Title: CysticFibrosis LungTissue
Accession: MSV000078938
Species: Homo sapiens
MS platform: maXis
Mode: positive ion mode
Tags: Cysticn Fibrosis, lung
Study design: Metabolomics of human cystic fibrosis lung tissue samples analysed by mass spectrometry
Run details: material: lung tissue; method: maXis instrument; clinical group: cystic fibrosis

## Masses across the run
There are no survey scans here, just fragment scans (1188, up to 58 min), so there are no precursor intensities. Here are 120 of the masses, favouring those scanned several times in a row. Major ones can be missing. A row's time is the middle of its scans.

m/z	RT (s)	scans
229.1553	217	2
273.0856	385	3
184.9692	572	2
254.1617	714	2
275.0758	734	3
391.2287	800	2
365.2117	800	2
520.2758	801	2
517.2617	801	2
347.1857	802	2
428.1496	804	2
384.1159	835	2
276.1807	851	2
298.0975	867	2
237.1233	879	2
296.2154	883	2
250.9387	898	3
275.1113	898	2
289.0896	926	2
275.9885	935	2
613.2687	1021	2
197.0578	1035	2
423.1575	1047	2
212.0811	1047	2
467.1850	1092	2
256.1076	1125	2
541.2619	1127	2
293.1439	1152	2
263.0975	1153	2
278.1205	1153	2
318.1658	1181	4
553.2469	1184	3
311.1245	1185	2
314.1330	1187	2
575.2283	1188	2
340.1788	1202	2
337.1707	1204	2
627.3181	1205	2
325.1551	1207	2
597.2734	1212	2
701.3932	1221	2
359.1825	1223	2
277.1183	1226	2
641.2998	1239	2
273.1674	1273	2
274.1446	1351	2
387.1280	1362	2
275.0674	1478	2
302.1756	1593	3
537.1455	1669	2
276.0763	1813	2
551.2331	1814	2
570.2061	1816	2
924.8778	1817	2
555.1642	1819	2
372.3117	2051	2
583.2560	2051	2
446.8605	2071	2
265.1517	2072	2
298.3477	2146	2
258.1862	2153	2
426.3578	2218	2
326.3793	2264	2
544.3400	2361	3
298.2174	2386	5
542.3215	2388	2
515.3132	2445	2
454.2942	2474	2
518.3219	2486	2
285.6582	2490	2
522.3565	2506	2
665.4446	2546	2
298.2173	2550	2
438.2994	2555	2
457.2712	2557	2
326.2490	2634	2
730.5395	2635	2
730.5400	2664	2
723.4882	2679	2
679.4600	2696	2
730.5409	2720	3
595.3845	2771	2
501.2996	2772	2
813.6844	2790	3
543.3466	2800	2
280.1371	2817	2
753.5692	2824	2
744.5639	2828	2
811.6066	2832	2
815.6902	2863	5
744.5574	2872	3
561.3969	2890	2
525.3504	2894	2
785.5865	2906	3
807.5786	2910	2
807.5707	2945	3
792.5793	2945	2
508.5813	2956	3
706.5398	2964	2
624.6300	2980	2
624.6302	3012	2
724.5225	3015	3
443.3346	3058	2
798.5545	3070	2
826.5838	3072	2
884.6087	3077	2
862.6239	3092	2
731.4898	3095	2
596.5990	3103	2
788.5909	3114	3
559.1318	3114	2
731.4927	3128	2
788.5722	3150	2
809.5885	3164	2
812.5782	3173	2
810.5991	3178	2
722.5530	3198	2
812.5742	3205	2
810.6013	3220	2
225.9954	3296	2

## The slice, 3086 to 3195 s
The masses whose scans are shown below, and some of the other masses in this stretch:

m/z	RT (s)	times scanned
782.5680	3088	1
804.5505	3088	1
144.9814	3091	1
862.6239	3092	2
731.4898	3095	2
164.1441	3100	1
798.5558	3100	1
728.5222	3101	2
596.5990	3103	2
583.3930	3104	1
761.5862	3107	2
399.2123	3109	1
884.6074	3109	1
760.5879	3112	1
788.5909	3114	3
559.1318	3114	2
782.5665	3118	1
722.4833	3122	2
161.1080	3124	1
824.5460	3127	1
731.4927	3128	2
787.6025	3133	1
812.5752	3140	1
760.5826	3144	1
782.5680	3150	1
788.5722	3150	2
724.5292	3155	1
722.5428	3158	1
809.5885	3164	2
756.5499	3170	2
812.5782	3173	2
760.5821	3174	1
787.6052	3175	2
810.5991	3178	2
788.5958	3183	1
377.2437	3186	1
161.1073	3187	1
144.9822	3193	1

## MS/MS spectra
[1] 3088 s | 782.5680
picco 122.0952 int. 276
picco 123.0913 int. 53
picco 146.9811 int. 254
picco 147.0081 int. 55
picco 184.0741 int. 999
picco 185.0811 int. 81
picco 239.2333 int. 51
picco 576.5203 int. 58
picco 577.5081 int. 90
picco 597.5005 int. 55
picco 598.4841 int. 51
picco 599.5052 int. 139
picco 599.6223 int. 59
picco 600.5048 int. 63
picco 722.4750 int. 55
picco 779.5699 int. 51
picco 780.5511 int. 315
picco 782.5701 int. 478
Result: Tentatively the lipid PC 36:4 (C44H80NO8P, [M+H]+).
Peak formulas, by exact mass:
782.5701: C44H81NO8P+ precursor
599.5052: C39H67O4+
185.0811: C9H13O4+
122.0952: C8H12N+

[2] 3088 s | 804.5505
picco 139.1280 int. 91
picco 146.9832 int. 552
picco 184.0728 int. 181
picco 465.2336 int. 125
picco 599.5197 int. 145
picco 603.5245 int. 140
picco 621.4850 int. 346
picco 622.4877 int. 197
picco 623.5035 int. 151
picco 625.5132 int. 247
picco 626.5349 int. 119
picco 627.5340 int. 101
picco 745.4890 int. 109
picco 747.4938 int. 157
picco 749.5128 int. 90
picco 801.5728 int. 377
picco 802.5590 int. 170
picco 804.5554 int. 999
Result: Tentatively the lipid PC O-36:5;O (C44H80NO8P, [M+Na]+).
Peak formulas, by exact mass:
804.5554: C44H80NNaO8P+ precursor
747.4938: C41H73NaO8P+

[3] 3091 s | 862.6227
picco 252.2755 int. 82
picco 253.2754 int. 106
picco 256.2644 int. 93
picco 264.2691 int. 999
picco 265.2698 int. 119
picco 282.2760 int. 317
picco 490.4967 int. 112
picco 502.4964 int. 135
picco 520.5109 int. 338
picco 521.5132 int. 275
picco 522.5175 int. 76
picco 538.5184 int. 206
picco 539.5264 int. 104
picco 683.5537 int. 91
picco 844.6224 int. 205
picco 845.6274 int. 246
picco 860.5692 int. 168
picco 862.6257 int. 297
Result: Tentatively the lipid Hex2Cer 34:1;O2 (C46H87NO13, [M+H]+).
Peak formulas, by exact mass:
862.6257: C46H88NO13+ precursor
844.6224: C46H86NO12+
538.5184: C34H68NO3+
520.5109: C34H66NO2+
502.4964: C34H64NO+
490.4967: C33H64NO+
264.2691: C18H34N+
256.2644: C16H34NO+

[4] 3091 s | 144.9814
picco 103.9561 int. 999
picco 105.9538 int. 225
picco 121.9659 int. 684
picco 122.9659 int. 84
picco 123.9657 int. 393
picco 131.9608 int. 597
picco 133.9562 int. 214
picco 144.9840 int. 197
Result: Likely inorganic or metal-containing ion.

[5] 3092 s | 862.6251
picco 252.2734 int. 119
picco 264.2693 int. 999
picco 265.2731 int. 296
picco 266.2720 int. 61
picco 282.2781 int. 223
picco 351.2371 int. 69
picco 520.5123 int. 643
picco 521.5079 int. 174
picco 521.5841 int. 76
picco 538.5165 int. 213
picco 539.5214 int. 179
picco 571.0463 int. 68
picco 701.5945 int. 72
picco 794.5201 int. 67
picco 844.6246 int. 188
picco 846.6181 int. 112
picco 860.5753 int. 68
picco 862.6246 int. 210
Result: Lipid Hex2Cer 34:1;O2 (C46H87NO13, [M+H]+); chains and positions are not fixed.
Peak formulas, by exact mass:
862.6246: C46H88NO13+ precursor
844.6246: C46H86NO12+
701.5945: C41H81O8+
538.5165: C34H68NO3+
520.5123: C34H66NO2+
351.2371: C17H35O7+
282.2781: C18H36NO+
264.2693: C18H34N+

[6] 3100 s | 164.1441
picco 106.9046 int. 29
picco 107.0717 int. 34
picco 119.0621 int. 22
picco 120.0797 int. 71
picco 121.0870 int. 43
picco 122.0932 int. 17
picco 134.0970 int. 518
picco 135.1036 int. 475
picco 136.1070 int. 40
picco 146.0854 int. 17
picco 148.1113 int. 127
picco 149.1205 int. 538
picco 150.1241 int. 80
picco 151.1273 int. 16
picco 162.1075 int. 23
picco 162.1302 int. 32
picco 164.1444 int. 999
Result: Ion C11H18N+, likely [M+H]+ of C11H17N; structure open.
Peak formulas, by exact mass:
164.1444: C11H18N+ precursor
148.1113: C10H14N+
134.0970: C9H12N+
120.0797: C8H10N+

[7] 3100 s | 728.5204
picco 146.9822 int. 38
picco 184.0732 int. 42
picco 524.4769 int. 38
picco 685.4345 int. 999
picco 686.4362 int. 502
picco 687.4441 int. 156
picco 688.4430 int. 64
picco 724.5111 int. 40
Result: Ion formula probably C38H76NNaO8P+. This ion alone may not settle the call. Much of the strong signal is not assigned to this ion.

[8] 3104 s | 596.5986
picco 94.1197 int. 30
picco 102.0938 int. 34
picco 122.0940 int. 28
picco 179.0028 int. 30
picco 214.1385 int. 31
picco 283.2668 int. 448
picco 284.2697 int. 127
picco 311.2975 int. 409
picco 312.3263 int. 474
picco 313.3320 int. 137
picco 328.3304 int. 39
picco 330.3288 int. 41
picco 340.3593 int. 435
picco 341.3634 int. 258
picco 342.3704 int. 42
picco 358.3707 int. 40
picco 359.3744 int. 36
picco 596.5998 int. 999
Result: Composition C38H78NO3+; not identified further.
Peak formulas, by exact mass:
596.5998: C38H78NO3+ precursor
358.3707: C22H48NO2+
342.3704: C22H48NO+
340.3593: C22H46NO+
312.3263: C20H42NO+
311.2975: C20H39O2+
283.2668: C18H35O2+

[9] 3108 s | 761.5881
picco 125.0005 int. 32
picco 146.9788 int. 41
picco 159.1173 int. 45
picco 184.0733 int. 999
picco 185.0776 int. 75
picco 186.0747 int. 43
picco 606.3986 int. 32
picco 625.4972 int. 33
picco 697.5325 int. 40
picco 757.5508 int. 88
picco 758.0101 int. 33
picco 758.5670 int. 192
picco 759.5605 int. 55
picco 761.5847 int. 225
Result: Likely the lipid PC 34:1 (C42H82NO8P, [M+H]+). What was isolated is the M+1 isotope of that ion.

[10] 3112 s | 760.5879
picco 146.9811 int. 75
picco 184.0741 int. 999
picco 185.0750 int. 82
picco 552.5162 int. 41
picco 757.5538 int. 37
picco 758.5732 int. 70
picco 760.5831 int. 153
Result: Ion C42H83NO8P+, likely [M+H]+ of C42H82NO8P; structure open. Likely class: Glycerophospholipids.

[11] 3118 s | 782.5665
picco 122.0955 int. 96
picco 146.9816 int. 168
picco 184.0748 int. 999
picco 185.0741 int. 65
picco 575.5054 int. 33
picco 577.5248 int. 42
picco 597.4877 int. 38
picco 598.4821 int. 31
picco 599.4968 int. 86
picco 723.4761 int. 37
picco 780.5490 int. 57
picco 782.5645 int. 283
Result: Ion formula probably C42H82NNaO8P+.
Peak formulas, by exact mass:
782.5645: C42H82NNaO8P+ precursor
577.5248: C37H69O4+
146.9816: C2H5NaO4P+

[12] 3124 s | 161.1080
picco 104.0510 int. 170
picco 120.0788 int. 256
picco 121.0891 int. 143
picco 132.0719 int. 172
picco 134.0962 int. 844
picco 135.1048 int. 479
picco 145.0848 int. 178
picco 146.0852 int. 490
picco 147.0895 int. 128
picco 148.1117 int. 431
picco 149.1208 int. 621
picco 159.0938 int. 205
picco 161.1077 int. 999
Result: Ion formula probably C10H13N2+.
Peak formulas, by exact mass:
161.1077: C10H13N2+ precursor
134.0962: C9H12N+
104.0510: C7H6N+

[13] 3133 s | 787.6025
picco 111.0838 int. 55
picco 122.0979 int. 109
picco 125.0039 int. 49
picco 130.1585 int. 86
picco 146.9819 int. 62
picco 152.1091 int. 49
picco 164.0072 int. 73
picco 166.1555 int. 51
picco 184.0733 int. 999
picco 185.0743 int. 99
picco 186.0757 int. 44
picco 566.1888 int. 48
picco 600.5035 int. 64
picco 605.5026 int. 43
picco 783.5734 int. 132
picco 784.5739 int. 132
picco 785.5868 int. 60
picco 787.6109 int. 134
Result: Ion formula probably C43H84N2O8P+. This scan alone may not settle the call.
Peak formulas, by exact mass:
184.0733: C5H15NO4P+
152.1091: C9H14NO+
130.1585: C8H20N+
122.0979: C8H12N+

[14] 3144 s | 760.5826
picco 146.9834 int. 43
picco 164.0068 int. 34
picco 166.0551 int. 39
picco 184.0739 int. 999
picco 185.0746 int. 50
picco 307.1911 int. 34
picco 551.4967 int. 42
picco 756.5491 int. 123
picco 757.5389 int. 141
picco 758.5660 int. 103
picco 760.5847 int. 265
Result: Tentatively the lipid PC 34:1 (C42H82NO8P, [M+H]+). This scan alone may not settle the call.
Peak formulas, by exact mass:
760.5847: C42H83NO8P+ precursor
146.9834: C4H4O4P+

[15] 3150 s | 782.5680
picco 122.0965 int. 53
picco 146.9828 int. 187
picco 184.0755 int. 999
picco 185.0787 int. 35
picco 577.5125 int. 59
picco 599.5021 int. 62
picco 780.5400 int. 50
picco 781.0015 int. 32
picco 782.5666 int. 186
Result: Composition C42H82NNaO8P+; not identified further. Likely class: Glycerophospholipids.
Peak formulas, by exact mass:
782.5666: C42H82NNaO8P+ precursor
122.0965: C8H12N+

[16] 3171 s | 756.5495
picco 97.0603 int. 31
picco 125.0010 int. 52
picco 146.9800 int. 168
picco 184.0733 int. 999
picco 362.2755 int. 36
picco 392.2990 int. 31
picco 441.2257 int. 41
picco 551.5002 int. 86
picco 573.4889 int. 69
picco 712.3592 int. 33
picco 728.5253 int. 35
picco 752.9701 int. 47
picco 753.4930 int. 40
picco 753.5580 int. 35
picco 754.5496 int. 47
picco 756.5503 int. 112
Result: Ion formula probably C42H79NO8P+.
Peak formulas, by exact mass:
756.5503: C42H79NO8P+ precursor
573.4889: C37H65O4+
184.0733: C5H15NO4P+
125.0010: C2H6O4P+

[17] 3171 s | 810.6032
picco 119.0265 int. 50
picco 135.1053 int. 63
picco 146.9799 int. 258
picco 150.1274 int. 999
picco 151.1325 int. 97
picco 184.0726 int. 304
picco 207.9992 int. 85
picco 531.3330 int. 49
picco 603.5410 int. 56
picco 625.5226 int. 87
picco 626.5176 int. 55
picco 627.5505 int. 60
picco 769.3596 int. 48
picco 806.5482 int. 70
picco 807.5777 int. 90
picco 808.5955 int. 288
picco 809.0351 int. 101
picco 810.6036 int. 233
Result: Ion C46H85NO8P+, likely [M+H]+ of C46H84NO8P; structure open. Likely class: Glycerophospholipids.
Peak formulas, by exact mass:
810.6036: C46H85NO8P+ precursor
603.5410: C39H71O4+
207.9992: C5H7NO6P+
184.0726: C5H15NO4P+
150.1274: C10H16N+

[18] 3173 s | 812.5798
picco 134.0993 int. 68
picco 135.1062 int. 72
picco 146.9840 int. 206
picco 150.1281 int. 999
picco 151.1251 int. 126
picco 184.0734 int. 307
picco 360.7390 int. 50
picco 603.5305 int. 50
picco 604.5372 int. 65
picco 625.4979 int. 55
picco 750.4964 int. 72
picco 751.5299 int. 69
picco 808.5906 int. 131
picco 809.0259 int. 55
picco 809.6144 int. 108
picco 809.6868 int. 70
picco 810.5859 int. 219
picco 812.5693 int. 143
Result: Ion C45H83NO9P+, likely [M+H]+ of C45H82NO9P; structure open.
Peak formulas, by exact mass:
751.5299: C43H76O8P+
184.0734: C5H15NO4P+
150.1281: C10H16N+
146.9840: C4H4O4P+

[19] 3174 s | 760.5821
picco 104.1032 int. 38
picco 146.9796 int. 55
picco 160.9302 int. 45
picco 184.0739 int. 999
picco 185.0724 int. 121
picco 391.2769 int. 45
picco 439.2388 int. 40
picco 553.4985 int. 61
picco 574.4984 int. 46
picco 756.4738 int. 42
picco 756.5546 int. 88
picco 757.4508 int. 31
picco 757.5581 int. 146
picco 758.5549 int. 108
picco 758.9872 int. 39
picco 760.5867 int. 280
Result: Tentatively the lipid PC 34:1 (C42H82NO8P, [M+H]+). This scan alone may not settle the call.

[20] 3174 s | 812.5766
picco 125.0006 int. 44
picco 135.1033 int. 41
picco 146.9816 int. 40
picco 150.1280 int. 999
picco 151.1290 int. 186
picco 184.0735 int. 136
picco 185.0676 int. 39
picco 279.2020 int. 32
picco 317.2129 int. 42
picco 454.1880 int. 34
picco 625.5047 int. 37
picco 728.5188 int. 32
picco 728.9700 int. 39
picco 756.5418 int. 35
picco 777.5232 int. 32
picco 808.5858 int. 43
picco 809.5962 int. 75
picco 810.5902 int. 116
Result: Ion formula probably C45H83NO9P+. This scan alone may not settle the call.
Peak formulas, by exact mass:
317.2129: C20H29O3+
184.0735: C5H15NO4P+
150.1280: C10H16N+
135.1033: C6H15O3+
125.0006: C2H6O4P+

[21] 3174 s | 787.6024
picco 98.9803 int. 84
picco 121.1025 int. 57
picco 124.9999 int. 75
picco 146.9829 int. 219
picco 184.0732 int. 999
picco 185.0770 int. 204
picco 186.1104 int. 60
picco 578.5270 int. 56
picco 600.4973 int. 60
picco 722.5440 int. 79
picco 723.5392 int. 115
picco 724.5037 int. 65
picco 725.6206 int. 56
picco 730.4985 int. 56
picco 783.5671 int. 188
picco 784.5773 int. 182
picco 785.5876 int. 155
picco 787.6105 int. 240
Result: Ion formula probably C43H84N2O8P+.
Peak formulas, by exact mass:
722.5440: C42H77NO6P+
184.0732: C5H15NO4P+
146.9829: C4H4O4P+
121.1025: C9H13+

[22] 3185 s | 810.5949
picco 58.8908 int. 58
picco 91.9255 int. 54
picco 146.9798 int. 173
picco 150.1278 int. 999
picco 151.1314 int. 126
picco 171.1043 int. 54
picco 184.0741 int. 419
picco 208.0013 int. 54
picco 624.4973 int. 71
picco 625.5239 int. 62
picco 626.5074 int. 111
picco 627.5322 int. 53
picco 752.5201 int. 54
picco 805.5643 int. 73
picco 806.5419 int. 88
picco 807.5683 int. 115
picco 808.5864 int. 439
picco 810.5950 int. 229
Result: Ion C46H85NO8P+, likely [M+H]+ of C46H84NO8P; structure open.
Peak formulas, by exact mass:
810.5950: C46H85NO8P+ precursor
752.5201: C42H75NO8P+
624.4973: C33H71NO7P+
150.1278: C10H16N+

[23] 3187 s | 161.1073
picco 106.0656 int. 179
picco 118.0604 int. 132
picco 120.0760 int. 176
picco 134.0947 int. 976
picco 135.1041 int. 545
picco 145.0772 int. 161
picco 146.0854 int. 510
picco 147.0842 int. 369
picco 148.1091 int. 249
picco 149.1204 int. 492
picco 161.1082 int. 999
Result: Ion C10H13N2+, likely [M+H]+ of C10H12N2; structure open.
Peak formulas, by exact mass:
161.1082: C10H13N2+ precursor
145.0772: C9H9N2+
134.0947: C9H12N+
106.0656: C7H8N+

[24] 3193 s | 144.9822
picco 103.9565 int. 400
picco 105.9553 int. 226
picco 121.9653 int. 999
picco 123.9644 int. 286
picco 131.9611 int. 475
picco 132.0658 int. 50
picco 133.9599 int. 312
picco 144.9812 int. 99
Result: Likely inorganic or metal-containing ion.

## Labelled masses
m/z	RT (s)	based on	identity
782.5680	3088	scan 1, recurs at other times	tentatively PC 36:4, C44H80NO8P [M+H]+ (perhaps background, or a peak's tail)
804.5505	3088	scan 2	tentatively PC O-36:5;O, C44H80NO8P [M+Na]+
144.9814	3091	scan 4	probably an inorganic or metal-containing ion
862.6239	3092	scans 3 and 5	Hex2Cer 34:1;O2, C46H87NO13 [M+H]+
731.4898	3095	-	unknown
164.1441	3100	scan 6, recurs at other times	probably C11H17N [M+H]+ (perhaps background, or a peak's tail)
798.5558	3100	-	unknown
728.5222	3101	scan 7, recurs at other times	tentatively C38H76NNaO8P+ (the spectrum may be mixed) (perhaps background, or a peak's tail)
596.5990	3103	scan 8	C38H78NO3+
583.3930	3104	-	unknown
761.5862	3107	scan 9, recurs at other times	perhaps an isotope peak of C42H83NO8P+ (perhaps background, or a peak's tail)
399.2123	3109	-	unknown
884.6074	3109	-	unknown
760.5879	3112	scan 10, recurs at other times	probably C42H82NO8P [M+H]+ (perhaps background, or a peak's tail)
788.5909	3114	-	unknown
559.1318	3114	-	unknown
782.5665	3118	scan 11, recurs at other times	tentatively C42H82NNaO8P+ (perhaps background, or a peak's tail)
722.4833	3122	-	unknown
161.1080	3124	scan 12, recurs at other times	tentatively C10H13N2+ (perhaps background, or a peak's tail)
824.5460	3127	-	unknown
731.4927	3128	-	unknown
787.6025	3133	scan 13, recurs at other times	tentatively C43H84N2O8P+ (perhaps background, or a peak's tail)
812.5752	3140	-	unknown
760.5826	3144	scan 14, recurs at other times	tentatively PC 34:1, C42H82NO8P [M+H]+ (perhaps background, or a peak's tail)
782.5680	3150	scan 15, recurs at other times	C42H82NNaO8P+ (perhaps background, or a peak's tail)
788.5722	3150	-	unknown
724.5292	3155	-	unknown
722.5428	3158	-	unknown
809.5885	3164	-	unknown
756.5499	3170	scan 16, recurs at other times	tentatively C42H79NO8P+ (perhaps background, or a peak's tail)
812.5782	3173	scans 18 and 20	probably C45H82NO9P [M+H]+
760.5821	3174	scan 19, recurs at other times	tentatively PC 34:1, C42H82NO8P [M+H]+ (perhaps background, or a peak's tail)
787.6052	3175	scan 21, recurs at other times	tentatively C43H84N2O8P+ (perhaps background, or a peak's tail)
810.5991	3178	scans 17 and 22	probably C46H84NO8P [M+H]+
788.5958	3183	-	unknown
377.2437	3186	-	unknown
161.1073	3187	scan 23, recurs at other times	probably C10H12N2 [M+H]+ (perhaps background, or a peak's tail)
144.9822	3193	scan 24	probably an inorganic or metal-containing ion